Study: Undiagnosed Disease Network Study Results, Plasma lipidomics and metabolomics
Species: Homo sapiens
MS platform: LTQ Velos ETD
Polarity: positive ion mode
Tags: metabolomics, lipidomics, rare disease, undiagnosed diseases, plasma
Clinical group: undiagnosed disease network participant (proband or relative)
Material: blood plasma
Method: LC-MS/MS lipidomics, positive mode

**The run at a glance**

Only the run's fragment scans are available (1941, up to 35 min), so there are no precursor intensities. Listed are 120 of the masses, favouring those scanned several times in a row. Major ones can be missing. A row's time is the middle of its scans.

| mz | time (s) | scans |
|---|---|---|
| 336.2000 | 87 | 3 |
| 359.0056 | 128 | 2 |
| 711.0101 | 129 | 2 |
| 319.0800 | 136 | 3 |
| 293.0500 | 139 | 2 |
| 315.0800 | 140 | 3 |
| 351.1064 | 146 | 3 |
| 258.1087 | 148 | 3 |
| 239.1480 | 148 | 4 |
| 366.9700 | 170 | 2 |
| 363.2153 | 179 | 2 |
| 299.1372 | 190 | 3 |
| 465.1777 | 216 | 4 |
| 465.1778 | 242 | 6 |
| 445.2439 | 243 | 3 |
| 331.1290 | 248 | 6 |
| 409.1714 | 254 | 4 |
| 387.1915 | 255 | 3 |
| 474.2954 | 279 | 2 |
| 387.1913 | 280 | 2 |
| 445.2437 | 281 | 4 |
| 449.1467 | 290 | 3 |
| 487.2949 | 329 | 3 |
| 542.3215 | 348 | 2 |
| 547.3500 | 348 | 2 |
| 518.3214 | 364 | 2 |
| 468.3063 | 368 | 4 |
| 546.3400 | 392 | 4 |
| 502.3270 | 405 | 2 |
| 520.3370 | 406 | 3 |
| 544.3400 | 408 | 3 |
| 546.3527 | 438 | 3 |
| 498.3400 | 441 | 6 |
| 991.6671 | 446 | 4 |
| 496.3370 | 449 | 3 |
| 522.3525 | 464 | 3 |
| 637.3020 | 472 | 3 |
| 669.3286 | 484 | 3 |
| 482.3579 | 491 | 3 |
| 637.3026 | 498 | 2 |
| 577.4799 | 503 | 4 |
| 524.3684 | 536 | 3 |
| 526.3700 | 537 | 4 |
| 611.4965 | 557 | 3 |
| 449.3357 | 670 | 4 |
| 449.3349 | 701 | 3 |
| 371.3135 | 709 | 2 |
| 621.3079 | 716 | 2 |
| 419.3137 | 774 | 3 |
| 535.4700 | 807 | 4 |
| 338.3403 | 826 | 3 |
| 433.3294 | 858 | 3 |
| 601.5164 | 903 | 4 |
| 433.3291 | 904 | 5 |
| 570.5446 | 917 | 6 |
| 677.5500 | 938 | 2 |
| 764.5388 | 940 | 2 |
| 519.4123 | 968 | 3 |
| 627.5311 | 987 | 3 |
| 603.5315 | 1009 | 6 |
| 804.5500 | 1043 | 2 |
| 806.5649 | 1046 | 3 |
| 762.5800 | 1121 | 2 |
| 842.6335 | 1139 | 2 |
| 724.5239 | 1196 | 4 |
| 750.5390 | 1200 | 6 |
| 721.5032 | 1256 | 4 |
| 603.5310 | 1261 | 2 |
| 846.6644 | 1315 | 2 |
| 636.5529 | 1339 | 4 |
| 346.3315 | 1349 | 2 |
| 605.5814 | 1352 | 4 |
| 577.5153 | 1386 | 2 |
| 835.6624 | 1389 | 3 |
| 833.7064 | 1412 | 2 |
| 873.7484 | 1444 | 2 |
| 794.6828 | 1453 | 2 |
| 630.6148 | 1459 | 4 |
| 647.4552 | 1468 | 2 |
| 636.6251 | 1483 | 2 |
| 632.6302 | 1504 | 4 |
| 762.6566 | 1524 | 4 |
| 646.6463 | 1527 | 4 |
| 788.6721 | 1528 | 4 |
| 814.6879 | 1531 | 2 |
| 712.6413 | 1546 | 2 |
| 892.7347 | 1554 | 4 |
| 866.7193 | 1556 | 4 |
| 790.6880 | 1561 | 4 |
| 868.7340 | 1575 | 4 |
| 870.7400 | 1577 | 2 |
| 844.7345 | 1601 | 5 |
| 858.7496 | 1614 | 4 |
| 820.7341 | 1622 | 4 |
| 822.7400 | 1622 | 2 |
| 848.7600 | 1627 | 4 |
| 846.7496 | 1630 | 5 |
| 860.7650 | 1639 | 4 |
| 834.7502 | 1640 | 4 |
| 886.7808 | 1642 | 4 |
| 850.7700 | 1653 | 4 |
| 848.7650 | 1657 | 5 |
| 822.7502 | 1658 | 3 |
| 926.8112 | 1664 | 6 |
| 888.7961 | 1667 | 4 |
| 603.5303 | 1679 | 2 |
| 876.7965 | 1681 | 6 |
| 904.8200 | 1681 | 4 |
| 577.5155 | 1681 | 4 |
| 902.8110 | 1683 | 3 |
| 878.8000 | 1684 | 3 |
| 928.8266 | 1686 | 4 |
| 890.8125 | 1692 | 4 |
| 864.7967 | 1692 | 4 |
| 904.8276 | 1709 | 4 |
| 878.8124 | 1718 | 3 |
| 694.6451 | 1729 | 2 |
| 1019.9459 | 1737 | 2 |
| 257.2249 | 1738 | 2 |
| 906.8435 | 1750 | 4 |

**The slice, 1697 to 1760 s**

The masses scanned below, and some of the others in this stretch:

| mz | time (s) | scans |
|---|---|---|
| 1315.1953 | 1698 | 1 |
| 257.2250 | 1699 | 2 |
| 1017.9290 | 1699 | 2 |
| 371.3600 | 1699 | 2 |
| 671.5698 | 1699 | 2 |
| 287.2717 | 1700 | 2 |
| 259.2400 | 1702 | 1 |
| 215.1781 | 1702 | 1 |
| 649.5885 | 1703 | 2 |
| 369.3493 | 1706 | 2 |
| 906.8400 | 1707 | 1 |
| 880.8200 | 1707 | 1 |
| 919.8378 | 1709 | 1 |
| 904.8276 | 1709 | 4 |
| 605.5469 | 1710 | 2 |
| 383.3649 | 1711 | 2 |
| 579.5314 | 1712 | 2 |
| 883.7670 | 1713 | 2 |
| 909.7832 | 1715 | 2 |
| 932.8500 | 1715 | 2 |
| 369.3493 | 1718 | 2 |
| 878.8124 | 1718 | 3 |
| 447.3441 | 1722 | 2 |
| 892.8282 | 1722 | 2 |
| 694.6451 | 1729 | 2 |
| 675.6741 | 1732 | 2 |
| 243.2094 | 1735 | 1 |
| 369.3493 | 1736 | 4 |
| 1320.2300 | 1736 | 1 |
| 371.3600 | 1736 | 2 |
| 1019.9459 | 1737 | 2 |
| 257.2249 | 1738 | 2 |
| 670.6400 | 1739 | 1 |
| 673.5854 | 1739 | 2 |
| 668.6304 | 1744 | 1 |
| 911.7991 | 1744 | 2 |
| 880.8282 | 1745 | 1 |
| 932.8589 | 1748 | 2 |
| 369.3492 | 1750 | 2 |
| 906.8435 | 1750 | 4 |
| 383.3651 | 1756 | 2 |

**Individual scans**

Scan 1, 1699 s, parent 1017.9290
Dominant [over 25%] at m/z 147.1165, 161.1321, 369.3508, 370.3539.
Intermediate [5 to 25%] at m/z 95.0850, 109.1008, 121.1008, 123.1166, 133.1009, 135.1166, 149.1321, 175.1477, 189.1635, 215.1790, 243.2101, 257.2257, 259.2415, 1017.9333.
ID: Low-mass fragments fit 161.1321 C12H17+, 149.1321 C11H17+, 147.1165 C11H15+, 135.1166 C10H15+, 133.1009 C10H13+, 123.1166 C9H15+, 121.1008 C9H13+, 109.1008 C8H13+, 95.0850 C7H11+.

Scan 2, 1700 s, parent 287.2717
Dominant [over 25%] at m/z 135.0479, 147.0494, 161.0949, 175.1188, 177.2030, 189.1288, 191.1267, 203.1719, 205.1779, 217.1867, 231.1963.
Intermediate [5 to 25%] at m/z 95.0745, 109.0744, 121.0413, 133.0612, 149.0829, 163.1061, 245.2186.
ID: Ion formula C21H35+; adduct and structure open. This scan alone may not settle the call. Much of the strong signal is not assigned to this ion.

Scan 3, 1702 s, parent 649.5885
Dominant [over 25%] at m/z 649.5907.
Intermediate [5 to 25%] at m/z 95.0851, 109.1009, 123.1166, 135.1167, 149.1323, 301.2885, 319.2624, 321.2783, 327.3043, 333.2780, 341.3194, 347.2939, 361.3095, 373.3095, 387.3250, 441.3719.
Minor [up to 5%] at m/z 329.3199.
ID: Ion formula probably C45H77O2+.
Annotated peaks:
- 649.5907: precursor
- 441.3719: C30H49O2+
- 387.3250: C26H43O2+
- 373.3095: C25H41O2+
- 361.3095: C24H41O2+
- 347.2939: C23H39O2+
- 341.3194: C25H41+
- 333.2780: C22H37O2+
- 329.3199: C24H41+
- 327.3043: C24H39+
- 321.2783: C21H37O2+
- 319.2624: C21H35O2+
- 301.2885: C22H37+
- 149.1323: C11H17+
- 135.1167: C10H15+
- 123.1166: C9H15+
- 109.1009: C8H13+
- 95.0851: C7H11+

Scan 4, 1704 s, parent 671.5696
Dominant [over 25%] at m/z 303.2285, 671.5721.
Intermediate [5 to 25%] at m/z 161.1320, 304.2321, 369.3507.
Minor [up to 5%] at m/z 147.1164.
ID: Tentative: CE 18:2 (C45H76O2, [M+Na]+). The chain is known only by its carbons and double bonds. Class: cholesteryl ester.
Annotated peaks:
- 671.5721: precursor
- 369.3507: C27H45+
- 303.2285: C18H32NaO2+
- 161.1320: C12H17+

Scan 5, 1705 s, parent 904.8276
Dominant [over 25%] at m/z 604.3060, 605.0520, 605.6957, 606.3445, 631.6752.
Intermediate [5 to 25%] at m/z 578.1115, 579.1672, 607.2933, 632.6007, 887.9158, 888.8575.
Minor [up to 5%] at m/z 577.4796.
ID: Ion formula probably C57H110NO6+. This scan alone may not settle the call. Much of the strong signal is not assigned to this ion.

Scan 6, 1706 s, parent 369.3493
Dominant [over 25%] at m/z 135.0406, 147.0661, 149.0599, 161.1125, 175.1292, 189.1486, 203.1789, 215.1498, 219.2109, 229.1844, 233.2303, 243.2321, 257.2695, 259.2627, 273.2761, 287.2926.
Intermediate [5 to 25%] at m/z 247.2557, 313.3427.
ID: Ion formula C27H45+; adduct and structure open. This scan alone may not settle the call. Much of the strong signal is not assigned to this ion.

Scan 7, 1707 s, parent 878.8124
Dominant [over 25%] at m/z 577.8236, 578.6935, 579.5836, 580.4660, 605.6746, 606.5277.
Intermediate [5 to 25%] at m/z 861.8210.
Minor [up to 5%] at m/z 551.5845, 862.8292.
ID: Ion formula probably C55H108NO6+. Much of the strong signal is not assigned to this ion.

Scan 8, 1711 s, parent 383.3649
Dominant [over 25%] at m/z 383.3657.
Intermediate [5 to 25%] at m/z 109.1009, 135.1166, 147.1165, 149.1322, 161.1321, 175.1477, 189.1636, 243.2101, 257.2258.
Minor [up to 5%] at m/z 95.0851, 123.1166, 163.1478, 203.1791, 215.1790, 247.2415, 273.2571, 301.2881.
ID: Ion formula C28H47+; adduct and structure open. Likely class: Steroids and steroid derivatives.
Annotated peaks:
- 383.3657: precursor
- 301.2881: C22H37+ (loss of C6H10)
- 273.2571: C20H33+
- 257.2258: C19H29+
- 247.2415: C18H31+
- 243.2101: C18H27+
- 215.1790: C16H23+
- 203.1791: C15H23+
- 189.1636: C14H21+
- 175.1477: C13H19+
- 163.1478: C12H19+
- 161.1321: C12H17+
- 149.1322: C11H17+
- 147.1165: C11H15+
- 135.1166: C10H15+
- 123.1166: C9H15+
- 109.1009: C8H13+
- 95.0851: C7H11+

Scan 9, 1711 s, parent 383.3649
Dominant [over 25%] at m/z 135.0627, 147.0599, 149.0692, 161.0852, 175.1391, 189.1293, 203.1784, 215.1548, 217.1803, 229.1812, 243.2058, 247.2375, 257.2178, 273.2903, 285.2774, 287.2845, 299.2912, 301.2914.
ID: Ion formula C28H47+; adduct and structure open. This scan alone may not settle the call. Much of the strong signal is not assigned to this ion.

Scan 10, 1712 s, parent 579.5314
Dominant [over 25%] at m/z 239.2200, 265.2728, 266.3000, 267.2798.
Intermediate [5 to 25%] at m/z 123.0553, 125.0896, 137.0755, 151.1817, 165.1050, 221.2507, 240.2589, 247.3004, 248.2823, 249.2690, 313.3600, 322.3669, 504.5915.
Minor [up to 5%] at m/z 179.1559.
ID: Ion formula C37H71O4+; adduct and structure open. This scan alone may not settle the call.

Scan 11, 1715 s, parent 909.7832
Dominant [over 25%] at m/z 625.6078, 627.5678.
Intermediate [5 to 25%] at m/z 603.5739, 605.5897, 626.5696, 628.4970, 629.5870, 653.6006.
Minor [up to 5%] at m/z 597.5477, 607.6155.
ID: Ion formula C57H106NaO6+; adduct and structure open. This scan alone may not settle the call.

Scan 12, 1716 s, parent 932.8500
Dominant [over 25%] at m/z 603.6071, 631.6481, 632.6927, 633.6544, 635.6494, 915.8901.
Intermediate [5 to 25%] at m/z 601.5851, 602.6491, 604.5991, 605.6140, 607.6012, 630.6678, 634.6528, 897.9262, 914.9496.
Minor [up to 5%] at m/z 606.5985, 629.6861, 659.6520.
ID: Ion formula probably C59H112NO6+.

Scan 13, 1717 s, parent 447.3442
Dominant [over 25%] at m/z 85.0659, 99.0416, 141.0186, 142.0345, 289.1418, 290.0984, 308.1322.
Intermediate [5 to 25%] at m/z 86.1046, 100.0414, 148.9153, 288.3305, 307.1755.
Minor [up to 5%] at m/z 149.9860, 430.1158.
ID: Ion formula probably C28H47O4+. Much of the strong signal is not assigned to this ion.

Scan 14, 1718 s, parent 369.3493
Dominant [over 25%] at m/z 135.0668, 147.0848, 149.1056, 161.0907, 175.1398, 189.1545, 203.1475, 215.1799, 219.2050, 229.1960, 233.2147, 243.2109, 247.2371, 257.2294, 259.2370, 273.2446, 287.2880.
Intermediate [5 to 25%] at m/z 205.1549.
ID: Ion formula probably C27H45+. Much of the strong signal is not assigned to this ion.

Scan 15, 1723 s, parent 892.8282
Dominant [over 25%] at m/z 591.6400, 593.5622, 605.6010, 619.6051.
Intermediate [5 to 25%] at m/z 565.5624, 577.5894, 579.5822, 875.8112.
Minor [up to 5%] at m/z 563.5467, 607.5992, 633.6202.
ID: Ion formula C56H110NO6+; adduct and structure open. This scan alone may not settle the call.

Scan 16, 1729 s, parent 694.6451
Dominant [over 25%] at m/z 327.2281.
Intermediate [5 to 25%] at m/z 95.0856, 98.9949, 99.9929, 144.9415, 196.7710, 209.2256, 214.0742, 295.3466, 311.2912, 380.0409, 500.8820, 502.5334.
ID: Ion formula probably C47H84NO2+. This scan alone may not settle the call. Much of the strong signal is not assigned to this ion.

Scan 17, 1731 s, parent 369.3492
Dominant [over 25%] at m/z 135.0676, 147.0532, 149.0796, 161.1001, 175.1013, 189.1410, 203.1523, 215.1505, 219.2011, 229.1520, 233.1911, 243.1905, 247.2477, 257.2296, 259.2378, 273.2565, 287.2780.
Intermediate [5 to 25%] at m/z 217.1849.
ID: Ion formula probably C27H45+. This scan alone may not settle the call. Much of the strong signal is not assigned to this ion.

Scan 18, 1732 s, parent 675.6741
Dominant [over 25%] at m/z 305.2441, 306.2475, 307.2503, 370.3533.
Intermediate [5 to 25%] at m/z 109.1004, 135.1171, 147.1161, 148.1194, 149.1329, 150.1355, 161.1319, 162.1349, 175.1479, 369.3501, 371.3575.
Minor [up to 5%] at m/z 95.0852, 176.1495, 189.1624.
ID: Low-mass fragments fit 161.1319 C12H17+, 147.1161 C11H15+, 109.1004 C8H13+.

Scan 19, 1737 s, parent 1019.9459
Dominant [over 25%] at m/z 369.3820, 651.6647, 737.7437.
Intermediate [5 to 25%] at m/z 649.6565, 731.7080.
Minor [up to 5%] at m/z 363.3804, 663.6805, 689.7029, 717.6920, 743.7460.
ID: Ion formula probably C72H123O2+. This scan alone may not settle the call. Much of the strong signal is not assigned to this ion.

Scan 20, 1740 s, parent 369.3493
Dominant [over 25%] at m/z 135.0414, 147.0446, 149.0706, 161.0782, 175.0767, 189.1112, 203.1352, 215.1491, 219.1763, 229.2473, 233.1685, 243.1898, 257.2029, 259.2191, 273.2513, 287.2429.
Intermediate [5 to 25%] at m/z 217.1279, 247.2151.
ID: Ion formula probably C27H45+. This scan alone may not settle the call. Much of the strong signal is not assigned to this ion.

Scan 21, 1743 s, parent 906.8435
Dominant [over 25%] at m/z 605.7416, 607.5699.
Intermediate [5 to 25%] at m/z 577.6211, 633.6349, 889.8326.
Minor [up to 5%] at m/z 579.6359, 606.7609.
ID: Ion formula probably C57H112NO6+. This scan alone may not settle the call.

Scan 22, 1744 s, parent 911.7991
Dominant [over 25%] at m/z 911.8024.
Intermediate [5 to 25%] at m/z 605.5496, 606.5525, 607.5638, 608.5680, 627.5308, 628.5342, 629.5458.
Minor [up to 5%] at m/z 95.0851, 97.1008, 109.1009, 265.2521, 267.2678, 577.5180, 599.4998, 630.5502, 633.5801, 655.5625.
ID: Likely formula C57H108O6 ([M+Na]+, ion C57H108NaO6+). Likely class: Glycerolipids.
Annotated peaks:
- 911.8024: precursor
- 655.5625: C41H76NaO4+
- 633.5801: C41H77O4+
- 629.5458: C39H74NaO4+
- 627.5308: C39H72NaO4+
- 605.5496: C39H73O4+
- 599.4998: C37H68NaO4+
- 577.5180: C37H69O4+
- 267.2678: C18H35O+
- 265.2521: C18H33O+
- 109.1009: C8H13+
- 97.1008: C7H13+
- 95.0851: C7H11+

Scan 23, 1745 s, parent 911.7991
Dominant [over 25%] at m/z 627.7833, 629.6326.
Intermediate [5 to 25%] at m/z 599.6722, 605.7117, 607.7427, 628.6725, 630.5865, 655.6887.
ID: Ion formula C57H108NaO6+; adduct and structure open. This scan alone may not settle the call.

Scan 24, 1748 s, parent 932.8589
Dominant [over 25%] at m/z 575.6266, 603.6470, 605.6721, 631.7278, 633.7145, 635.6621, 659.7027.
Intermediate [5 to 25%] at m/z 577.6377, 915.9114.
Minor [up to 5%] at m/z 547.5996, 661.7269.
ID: Ion formula C59H114NO6+; adduct and structure open. This scan alone may not settle the call.

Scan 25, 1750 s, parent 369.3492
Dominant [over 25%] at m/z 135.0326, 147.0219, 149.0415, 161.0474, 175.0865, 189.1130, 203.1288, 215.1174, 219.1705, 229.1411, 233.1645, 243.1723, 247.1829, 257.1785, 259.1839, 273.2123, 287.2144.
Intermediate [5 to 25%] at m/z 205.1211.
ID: Ion formula C27H45+; adduct and structure open. This scan alone may not settle the call. Much of the strong signal is not assigned to this ion.

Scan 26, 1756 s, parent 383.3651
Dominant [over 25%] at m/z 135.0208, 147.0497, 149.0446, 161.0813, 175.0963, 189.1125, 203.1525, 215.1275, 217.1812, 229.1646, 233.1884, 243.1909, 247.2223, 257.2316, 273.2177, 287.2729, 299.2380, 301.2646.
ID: Ion formula C28H47+; adduct and structure open. This scan alone may not settle the call. Much of the strong signal is not assigned to this ion.

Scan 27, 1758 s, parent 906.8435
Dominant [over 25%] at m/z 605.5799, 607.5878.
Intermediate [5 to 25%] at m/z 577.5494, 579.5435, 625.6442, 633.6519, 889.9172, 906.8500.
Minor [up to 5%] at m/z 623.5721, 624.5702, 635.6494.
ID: Ion formula probably C57H112NO6+.
Annotated peaks:
- 906.8500: precursor
- 633.6519: C43H85O2+

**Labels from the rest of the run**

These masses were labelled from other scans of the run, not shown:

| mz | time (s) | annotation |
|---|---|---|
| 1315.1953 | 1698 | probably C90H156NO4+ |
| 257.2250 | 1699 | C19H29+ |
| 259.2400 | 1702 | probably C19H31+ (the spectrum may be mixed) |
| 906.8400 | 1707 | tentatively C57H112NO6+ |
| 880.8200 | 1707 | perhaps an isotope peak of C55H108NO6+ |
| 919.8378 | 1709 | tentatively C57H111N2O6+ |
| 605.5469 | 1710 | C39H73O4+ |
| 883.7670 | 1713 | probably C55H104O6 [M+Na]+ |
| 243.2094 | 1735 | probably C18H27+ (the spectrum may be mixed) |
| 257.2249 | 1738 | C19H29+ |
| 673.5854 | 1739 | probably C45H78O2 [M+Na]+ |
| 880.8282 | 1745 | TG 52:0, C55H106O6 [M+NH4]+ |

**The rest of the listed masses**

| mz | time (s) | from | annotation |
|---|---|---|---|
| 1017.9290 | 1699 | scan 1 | unknown |
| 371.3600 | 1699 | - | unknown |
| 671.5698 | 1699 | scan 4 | tentatively CE 18:2 or an isomer, C45H76O2 [M+Na]+ |
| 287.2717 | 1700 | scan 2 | probably C21H35+ (the spectrum may be mixed) |
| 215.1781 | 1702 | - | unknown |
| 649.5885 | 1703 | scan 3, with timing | probably [M+H]+ of the molecule that gives 671.5698 (tentatively CE 18:2 or an isomer) |
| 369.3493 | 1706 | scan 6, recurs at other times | probably C27H45+ (the spectrum may be mixed) (perhaps background, or a peak's tail) |
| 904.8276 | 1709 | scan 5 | tentatively C57H110NO6+ (the spectrum may be mixed) |
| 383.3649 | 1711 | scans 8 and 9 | C28H47+ |
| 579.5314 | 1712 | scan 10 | probably C37H71O4+ |
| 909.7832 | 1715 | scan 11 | probably C57H106NaO6+ |
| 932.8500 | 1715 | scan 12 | perhaps an isotope peak of C59H112NO6+ |
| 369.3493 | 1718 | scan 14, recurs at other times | tentatively C27H45+ (the spectrum may be mixed) (perhaps background, or a peak's tail) |
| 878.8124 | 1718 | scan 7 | tentatively C55H108NO6+ (the spectrum may be mixed) |
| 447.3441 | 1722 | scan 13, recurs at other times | tentatively C28H47O4+ (the spectrum may be mixed) (perhaps background, or a peak's tail) |
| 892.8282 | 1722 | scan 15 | probably C56H110NO6+ |
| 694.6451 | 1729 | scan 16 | tentatively C47H84NO2+ (the spectrum may be mixed) |
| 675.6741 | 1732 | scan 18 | unknown |
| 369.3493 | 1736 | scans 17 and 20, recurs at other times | tentatively C27H45+ (the spectrum may be mixed) (perhaps background, or a peak's tail) |
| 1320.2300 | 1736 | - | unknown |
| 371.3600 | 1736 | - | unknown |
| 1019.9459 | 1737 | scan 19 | tentatively C72H123O2+ (the spectrum may be mixed) |
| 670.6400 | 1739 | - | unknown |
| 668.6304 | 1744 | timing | probably [M+NH4]+ of the molecule that gives 673.5854 (C45H78O2) |
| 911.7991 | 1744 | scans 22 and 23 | probably C57H108O6 [M+Na]+ |
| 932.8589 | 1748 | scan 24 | probably C59H114NO6+ |
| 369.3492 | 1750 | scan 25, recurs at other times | probably C27H45+ (the spectrum may be mixed) (perhaps background, or a peak's tail) |
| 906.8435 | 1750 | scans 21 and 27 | tentatively C57H112NO6+ |
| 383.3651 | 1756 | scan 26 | probably C28H47+ (the spectrum may be mixed) |

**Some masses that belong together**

- At 1699 s, 2 masses probably come from one molecule, tentatively CE 18:2 or an isomer (C45H76O2): 671.5698 [M+Na]+ and 649.5885 [M+H]+.
- At 1739 s, 2 masses probably come from one molecule, C45H78O2: 673.5854 [M+Na]+ and 668.6304 [M+NH4]+.